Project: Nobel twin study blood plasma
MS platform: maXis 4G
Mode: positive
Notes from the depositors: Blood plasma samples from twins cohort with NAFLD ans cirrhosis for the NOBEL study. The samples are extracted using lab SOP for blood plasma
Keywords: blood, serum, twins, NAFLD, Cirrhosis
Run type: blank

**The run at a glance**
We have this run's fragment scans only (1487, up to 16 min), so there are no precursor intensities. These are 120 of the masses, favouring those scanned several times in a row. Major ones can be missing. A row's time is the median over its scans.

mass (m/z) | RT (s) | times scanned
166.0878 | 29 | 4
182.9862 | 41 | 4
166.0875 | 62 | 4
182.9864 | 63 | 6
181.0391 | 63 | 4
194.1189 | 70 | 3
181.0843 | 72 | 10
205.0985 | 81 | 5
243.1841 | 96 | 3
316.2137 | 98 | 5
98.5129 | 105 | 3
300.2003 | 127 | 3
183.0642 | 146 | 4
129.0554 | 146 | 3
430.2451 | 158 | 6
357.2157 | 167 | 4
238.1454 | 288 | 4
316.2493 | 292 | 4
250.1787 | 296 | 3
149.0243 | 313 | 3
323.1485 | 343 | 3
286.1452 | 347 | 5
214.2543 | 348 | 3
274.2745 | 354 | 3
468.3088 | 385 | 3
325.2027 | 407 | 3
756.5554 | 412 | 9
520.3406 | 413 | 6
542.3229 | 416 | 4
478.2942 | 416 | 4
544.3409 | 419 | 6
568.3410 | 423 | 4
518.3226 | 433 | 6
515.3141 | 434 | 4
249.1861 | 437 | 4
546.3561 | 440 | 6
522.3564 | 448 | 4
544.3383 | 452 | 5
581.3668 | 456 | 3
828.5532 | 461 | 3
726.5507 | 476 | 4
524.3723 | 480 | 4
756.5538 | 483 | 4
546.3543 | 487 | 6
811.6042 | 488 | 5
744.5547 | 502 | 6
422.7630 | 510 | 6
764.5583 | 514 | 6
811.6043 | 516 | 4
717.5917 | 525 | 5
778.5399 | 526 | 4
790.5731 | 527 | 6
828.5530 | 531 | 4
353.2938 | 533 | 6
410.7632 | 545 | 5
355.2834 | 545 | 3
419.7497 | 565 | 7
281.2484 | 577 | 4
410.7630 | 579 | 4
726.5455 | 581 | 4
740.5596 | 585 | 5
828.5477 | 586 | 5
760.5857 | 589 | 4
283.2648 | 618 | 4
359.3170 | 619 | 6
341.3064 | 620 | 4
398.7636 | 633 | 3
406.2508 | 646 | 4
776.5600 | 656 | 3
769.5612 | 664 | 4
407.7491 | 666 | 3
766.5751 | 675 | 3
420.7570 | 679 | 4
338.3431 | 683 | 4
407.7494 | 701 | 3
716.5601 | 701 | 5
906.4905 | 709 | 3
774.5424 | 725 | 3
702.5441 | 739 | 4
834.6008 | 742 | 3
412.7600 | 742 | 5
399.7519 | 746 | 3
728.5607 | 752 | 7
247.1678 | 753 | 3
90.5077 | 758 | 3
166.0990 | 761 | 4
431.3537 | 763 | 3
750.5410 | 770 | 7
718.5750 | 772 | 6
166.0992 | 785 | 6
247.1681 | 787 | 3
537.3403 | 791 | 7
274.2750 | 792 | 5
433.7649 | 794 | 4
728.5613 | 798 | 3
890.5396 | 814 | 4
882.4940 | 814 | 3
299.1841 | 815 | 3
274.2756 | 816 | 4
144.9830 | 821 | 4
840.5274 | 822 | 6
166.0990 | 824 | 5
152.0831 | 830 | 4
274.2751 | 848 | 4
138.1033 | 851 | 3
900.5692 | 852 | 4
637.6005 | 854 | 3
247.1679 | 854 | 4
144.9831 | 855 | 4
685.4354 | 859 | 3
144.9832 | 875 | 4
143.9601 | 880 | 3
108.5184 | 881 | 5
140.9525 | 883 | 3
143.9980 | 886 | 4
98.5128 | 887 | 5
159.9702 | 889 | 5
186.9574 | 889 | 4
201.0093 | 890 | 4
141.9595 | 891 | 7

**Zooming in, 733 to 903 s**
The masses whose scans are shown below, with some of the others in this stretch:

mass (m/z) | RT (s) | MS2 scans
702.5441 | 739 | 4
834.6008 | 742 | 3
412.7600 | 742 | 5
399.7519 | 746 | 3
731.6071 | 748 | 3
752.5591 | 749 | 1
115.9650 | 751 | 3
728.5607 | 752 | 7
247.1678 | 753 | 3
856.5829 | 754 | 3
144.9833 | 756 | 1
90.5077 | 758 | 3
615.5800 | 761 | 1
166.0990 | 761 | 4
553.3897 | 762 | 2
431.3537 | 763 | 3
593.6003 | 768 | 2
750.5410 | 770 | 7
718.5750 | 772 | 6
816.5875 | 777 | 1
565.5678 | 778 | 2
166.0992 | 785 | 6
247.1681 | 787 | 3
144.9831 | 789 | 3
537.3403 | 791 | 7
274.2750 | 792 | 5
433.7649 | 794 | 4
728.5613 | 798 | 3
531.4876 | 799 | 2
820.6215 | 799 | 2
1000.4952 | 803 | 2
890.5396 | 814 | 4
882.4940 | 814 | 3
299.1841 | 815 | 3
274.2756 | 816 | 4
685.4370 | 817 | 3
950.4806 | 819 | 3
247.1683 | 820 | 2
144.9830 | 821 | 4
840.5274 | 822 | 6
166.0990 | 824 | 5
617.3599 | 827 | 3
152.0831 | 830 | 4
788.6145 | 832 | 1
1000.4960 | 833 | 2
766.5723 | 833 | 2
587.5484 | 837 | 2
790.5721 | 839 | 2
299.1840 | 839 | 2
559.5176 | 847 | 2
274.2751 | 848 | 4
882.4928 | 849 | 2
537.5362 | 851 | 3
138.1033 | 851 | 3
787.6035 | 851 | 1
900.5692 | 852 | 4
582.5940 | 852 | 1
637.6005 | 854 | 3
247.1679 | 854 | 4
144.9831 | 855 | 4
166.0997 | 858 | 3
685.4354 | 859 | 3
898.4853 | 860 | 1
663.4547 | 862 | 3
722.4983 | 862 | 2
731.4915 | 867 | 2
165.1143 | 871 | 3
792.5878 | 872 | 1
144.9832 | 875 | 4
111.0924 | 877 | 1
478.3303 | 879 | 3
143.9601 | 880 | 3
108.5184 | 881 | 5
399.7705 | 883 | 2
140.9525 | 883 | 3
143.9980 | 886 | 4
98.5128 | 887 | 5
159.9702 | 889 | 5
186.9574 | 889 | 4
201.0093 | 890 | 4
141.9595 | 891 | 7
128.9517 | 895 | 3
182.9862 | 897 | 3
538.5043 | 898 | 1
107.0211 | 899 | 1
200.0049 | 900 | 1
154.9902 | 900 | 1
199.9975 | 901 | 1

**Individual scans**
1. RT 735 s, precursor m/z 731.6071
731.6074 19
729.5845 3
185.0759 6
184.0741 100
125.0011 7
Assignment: Fragments are those of a sphingomyelin. Mass fits SM 36:1;O2, C41H83N2O6P, as [M+H]+.
Peak formulas, by exact mass:
- 731.6074 precursor
- 184.0741 C5H15NO4P+

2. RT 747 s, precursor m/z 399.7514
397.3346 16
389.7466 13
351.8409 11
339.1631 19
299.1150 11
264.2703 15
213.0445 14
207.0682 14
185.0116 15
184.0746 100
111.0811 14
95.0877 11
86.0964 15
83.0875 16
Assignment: By mass alone: 111.0811 C7H11O+, 86.0964 C5H12N+.

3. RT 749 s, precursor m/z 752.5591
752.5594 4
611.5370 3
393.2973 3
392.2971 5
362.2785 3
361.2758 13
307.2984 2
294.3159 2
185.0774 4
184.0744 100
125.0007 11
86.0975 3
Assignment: Ion formula probably C43H79NO7P+. This spectrum alone may not be enough to confirm it.

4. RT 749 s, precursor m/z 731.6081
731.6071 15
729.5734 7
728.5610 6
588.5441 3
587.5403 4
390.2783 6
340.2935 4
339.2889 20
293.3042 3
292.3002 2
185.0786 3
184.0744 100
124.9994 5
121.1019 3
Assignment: sphingomyelin; SM 36:1;O2; C41H83N2O6P; [M+H]+. Only the total of carbons and double bonds is known.
Peak formulas, by exact mass:
- 731.6071 precursor
- 339.2889 C21H39O3+
- 124.9994 C2H6O4P+

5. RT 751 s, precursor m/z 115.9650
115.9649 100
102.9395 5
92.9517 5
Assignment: Likely inorganic or metal-containing ion. This scan alone may not settle the call. Estimated probability 0.78.

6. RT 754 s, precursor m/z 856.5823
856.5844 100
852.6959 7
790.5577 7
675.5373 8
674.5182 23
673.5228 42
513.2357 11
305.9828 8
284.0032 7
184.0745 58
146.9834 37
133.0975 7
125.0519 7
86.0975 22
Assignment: Ion formula probably C48H84NNaO8P+.

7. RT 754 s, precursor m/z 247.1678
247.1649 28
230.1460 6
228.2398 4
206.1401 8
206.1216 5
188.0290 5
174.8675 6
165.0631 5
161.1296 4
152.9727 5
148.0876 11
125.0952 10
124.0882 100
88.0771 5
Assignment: Ion formula C12H19N6+; adduct and structure open. This scan alone may not settle the call.

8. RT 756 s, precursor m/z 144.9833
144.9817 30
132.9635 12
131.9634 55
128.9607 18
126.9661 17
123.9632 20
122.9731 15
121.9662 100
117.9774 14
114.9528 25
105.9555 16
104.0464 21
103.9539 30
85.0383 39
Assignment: Ion formula probably C5H2N2NaS+. Much of the strong signal is not assigned to this ion.

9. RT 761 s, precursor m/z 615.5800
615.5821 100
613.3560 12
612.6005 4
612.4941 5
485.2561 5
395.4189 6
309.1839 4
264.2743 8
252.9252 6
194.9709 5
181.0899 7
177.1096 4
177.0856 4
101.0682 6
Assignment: Ion formula probably C38H76N2NaO2+. Another ion of the same compound would help confirm this.

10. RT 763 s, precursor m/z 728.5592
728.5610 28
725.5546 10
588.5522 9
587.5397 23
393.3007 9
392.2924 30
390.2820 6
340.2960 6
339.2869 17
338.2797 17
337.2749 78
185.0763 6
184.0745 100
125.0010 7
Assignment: Ion formula C41H79NO7P+; adduct and structure open. This scan alone may not settle the call.

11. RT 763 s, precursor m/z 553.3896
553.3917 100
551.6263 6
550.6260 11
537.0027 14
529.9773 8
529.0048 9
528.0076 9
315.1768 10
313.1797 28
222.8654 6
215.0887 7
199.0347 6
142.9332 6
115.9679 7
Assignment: Ion formula C30H58NaO5S+; adduct and structure open. Another ion of the same compound would help confirm this.

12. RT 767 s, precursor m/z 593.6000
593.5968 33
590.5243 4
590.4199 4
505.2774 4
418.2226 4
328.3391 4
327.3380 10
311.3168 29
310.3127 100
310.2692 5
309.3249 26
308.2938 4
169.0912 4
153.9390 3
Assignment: Ion formula probably C38H77N2O2+. This scan alone may not settle the call.

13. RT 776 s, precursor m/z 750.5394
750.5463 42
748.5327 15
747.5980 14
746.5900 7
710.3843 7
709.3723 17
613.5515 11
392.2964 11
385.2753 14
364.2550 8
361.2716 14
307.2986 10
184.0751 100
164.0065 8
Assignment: Ion formula probably C43H77NO7P+. This scan alone may not settle the call. Estimated probability 0.69.
Peak formulas, by exact mass:
- 750.5463 precursor
- 392.2964 C27H38NO+
- 385.2753 C25H37O3+
- 361.2716 C23H37O3+
- 307.2986 C21H39O+
- 184.0751 C12H10NO+

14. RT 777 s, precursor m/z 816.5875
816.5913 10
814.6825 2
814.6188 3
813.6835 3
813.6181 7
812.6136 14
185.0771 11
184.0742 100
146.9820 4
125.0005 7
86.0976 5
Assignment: Ion formula probably C48H83NO7P+. Another ion of the same compound would help confirm this. Estimated probability 0.58.
Peak formulas, by exact mass:
- 816.5913 precursor
- 184.0742 C5H15NO4P+
- 125.0005 C2H6O4P+

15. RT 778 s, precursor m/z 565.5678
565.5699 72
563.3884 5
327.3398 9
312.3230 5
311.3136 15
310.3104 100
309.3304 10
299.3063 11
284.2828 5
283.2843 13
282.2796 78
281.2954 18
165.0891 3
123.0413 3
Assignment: [M+H]+ of C36H72N2O2; probably N-[2-(hexadecanoylamino)ethyl]octadecanamide, CCCCCCCCCCCCCCCCCC(=O)NCCNC(=O)CCCCCCCCCCCCCCC or a near isomer. Estimated probability 0.74. Likely class: Fatty Acyls. This scan alone may not settle the call.
Peak formulas, by exact mass:
- 565.5699 precursor
- 310.3104 C20H40NO+
- 299.3063 C18H39N2O+
- 282.2796 C18H36NO+
- 281.2954 C18H37N2+

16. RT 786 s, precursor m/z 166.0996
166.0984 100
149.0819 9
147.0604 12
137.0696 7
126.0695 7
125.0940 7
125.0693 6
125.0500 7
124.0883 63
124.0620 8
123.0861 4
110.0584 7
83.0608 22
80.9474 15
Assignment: Mass differences fit C2H2O to 124.0883. By mass alone: 83.0608 C4H7N2+.

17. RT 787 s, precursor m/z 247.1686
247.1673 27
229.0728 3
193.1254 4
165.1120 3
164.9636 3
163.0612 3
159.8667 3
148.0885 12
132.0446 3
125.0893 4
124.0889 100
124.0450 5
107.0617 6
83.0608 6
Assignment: Possibly a dimer of the ion at 124.0889. By mass alone: 83.0608 C4H7N2+. Formula candidates: C16H23O2+, score 0.33.

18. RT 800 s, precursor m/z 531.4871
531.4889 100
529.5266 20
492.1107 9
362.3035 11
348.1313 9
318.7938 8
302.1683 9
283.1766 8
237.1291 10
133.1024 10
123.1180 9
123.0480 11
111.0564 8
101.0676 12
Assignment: Ion formula C32H64N2NaO2+; adduct and structure open. Another ion of the same compound would help confirm this.

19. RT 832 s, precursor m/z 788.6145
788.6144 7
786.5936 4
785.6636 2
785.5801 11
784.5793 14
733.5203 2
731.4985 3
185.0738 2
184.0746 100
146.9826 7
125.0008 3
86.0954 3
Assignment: Ion formula probably C44H87NO8P+. This scan alone may not settle the call.

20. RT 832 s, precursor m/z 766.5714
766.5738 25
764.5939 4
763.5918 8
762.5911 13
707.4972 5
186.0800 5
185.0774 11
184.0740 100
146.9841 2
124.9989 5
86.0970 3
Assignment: Ion formula probably C44H81NO7P+. This scan alone may not settle the call. Estimated probability 0.80.
Peak formulas, by exact mass:
- 766.5738 precursor
- 707.4972 C41H72O7P+ loss of C3H9N
- 184.0740 C5H15NO4P+
- 124.9989 C2H6O4P+

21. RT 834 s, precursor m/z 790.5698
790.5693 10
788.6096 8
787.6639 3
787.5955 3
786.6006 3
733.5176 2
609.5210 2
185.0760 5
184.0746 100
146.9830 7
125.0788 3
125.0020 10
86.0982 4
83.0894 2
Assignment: Ion formula probably C46H81NO7P+. This scan alone may not settle the call. Estimated probability 0.60.
Peak formulas, by exact mass:
- 790.5693 precursor
- 184.0746 C12H10NO+

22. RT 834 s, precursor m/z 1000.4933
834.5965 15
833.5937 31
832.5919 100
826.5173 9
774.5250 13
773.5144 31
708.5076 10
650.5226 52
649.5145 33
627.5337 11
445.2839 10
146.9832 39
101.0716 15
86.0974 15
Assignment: By mass alone: 101.0716 C4H9N2O+.

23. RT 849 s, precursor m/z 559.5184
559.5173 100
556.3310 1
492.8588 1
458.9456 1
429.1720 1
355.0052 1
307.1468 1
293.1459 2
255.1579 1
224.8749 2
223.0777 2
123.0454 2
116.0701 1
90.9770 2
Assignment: Ion formula probably C34H68N2NaO2+. Another ion of the same compound would help confirm this.

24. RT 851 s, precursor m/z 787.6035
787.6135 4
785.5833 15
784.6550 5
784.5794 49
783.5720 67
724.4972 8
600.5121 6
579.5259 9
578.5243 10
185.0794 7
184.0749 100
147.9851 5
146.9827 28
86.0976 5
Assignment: Ion formula C44H85NO8P+; adduct and structure open. What was isolated is the M+1 isotope of that ion.

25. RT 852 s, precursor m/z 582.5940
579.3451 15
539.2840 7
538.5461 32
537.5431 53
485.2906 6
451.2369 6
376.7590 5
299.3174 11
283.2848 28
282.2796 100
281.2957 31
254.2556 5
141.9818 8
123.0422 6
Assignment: Tentatively N-[2-(hexadecanoylamino)ethyl]octadecanamide, CCCCCCCCCCCCCCCCCC(=O)NCCNC(=O)CCCCCCCCCCCCCCC or a related isomer (C36H72N2O2, [M+NH4]+). This scan alone may not settle the call. Estimated probability 0.69.
Peak formulas, by exact mass:
- 282.2796 C18H36NO+
- 281.2957 C18H37N2+

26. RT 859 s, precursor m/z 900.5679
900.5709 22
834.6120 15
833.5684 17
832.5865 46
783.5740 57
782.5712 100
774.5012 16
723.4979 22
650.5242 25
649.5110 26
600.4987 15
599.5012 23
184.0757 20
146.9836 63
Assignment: Ion formula probably C49H84NNaO10P+. Another ion of the same compound would help confirm this. Estimated probability 0.57.
Peak formulas, by exact mass:
- 900.5709 precursor
- 774.5012 C42H74NNaO8P+
- 184.0757 C12H10NO+
- 146.9836 C4H4O4P+

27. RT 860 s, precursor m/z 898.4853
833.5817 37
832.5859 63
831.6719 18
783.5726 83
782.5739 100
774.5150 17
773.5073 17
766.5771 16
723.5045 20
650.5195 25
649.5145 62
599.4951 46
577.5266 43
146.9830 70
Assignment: No annotation.

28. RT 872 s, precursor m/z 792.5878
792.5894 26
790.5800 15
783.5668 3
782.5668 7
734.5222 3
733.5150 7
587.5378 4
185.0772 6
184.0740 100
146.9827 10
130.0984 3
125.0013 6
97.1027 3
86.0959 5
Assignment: Likely formula C46H82NO7P ([M+H]+, ion C46H83NO7P+). Estimated probability 0.80. Likely class: Glycerophospholipids. This scan alone may not settle the call.
Peak formulas, by exact mass:
- 792.5894 precursor
- 733.5150 C43H74O7P+ loss of C3H9N
- 184.0740 C5H15NO4P+
- 86.0959 C5H12N+

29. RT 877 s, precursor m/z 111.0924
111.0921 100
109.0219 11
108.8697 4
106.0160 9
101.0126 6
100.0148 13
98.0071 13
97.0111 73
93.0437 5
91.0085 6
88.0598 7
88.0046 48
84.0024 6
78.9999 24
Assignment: Ion formula probably C6H11N2+. This spectrum alone may not be enough to confirm it.

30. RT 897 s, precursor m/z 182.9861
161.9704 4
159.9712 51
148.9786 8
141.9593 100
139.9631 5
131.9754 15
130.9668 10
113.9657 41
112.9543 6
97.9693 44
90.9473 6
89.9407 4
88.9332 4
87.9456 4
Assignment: Likely inorganic or metal-containing ion. Estimated probability 0.80.

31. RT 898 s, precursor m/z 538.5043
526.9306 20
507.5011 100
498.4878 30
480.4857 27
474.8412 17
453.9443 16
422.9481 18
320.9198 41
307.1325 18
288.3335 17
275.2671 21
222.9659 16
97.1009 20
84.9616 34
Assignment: Likely inorganic or metal-containing ion. Estimated probability 0.65.

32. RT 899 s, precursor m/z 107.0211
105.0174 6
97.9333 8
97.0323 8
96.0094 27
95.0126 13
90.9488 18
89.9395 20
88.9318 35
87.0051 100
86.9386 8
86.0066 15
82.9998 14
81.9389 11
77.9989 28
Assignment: No annotation.

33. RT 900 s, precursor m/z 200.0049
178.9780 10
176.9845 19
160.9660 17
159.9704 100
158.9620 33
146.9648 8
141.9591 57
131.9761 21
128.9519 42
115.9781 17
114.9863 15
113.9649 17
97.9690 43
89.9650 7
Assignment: Likely inorganic or metal-containing ion. Estimated probability 0.65.

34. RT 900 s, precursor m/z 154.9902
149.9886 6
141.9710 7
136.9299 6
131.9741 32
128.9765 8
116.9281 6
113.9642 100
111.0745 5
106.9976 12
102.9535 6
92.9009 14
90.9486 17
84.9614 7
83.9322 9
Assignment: Likely inorganic or metal-containing ion. Estimated probability 0.65.

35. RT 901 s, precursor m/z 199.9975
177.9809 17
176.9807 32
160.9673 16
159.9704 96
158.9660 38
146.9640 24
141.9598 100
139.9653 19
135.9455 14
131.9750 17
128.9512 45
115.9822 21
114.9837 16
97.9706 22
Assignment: Likely inorganic or metal-containing ion. Estimated probability 0.80.

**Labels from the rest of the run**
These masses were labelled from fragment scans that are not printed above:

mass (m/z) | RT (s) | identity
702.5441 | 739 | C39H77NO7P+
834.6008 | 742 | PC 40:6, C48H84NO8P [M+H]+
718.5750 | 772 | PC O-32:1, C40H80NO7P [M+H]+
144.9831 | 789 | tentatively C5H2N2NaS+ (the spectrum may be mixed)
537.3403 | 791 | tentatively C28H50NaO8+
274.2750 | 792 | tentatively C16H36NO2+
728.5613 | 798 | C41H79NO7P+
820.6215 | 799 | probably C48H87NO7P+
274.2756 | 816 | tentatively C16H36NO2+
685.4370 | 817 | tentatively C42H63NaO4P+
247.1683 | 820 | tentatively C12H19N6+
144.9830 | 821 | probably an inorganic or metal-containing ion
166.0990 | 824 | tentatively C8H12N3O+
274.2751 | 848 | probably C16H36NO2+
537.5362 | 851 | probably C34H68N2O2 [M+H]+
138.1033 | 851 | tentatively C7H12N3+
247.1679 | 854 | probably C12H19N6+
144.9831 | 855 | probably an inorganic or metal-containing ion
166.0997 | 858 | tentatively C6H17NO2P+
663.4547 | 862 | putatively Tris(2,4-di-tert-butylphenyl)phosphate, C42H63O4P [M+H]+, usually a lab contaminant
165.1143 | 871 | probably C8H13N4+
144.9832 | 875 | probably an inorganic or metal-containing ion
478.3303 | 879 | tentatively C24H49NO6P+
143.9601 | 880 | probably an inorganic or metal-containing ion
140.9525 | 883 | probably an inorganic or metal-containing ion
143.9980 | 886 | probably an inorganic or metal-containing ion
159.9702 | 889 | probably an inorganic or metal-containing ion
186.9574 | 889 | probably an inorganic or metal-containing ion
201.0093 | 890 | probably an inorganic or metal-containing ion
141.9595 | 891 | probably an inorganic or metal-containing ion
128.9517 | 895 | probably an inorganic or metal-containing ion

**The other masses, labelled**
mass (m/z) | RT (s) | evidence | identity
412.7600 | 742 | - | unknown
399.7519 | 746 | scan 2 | unknown
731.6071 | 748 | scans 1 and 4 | SM 36:1;O2, C41H83N2O6P [M+H]+
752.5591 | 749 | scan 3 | tentatively C43H79NO7P+
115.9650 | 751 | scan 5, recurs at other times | probably an inorganic or metal-containing ion (perhaps background, or a peak's tail)
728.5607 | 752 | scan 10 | probably C41H79NO7P+
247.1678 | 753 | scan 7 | probably C12H19N6+
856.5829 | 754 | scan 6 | tentatively C48H84NNaO8P+
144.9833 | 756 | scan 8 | tentatively C5H2N2NaS+ (the spectrum may be mixed)
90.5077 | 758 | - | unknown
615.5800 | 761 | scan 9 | tentatively C38H76N2NaO2+
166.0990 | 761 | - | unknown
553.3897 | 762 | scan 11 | probably C30H58NaO5S+
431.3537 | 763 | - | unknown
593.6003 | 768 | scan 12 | tentatively C38H77N2O2+
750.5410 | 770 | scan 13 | tentatively C43H77NO7P+
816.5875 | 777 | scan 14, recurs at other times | tentatively C48H83NO7P+ (perhaps background, or a peak's tail)
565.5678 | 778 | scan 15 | likely N-[2-(hexadecanoylamino)ethyl]octadecanamide or an isomer, C36H72N2O2 [M+H]+, usually a lab contaminant
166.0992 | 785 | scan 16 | unknown
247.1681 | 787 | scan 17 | unknown
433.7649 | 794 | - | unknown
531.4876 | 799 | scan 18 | probably C32H64N2NaO2+
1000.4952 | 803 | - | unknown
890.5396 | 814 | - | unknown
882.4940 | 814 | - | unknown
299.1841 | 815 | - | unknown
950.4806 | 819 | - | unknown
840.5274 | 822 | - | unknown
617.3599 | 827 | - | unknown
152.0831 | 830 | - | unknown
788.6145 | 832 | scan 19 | tentatively C44H87NO8P+
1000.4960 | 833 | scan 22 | unknown
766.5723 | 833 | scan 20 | tentatively C44H81NO7P+
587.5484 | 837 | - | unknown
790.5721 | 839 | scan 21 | tentatively C46H81NO7P+
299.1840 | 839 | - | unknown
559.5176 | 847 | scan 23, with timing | probably [M+Na]+ of the molecule that gives 537.5362 (C34H68N2O2)
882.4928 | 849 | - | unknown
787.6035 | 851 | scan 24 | perhaps an isotope peak of C44H85NO8P+
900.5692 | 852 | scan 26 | tentatively C49H84NNaO10P+
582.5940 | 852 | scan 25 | tentatively N-[2-(hexadecanoylamino)ethyl]octadecanamide or an isomer, C36H72N2O2 [M+NH4]+, usually a lab contaminant
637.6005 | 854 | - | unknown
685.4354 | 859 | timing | probably [M+Na]+ of the molecule that gives 663.4547 (putatively Tris(2,4-di-tert-butylphenyl)phosphate), usually a lab contaminant
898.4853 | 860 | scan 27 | unknown
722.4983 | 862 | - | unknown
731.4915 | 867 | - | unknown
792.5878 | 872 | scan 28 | probably C46H82NO7P [M+H]+
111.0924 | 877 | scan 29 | tentatively C6H11N2+
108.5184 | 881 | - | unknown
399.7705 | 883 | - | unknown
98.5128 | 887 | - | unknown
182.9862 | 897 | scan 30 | probably an inorganic or metal-containing ion
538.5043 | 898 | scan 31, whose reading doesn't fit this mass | unknown
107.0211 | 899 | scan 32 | unknown
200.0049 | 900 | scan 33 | probably an inorganic or metal-containing ion
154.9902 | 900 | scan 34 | probably an inorganic or metal-containing ion
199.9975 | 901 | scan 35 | probably an inorganic or metal-containing ion

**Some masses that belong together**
- At 851 s, 2 masses probably come from one molecule, C34H68N2O2: 537.5362 [M+H]+ and 559.5176 [M+Na]+.
- At 862 s, 2 masses probably come from one molecule, putatively Tris(2,4-di-tert-butylphenyl)phosphate (C42H63O4P), usually a lab contaminant: 663.4547 [M+H]+ and 685.4354 [M+Na]+.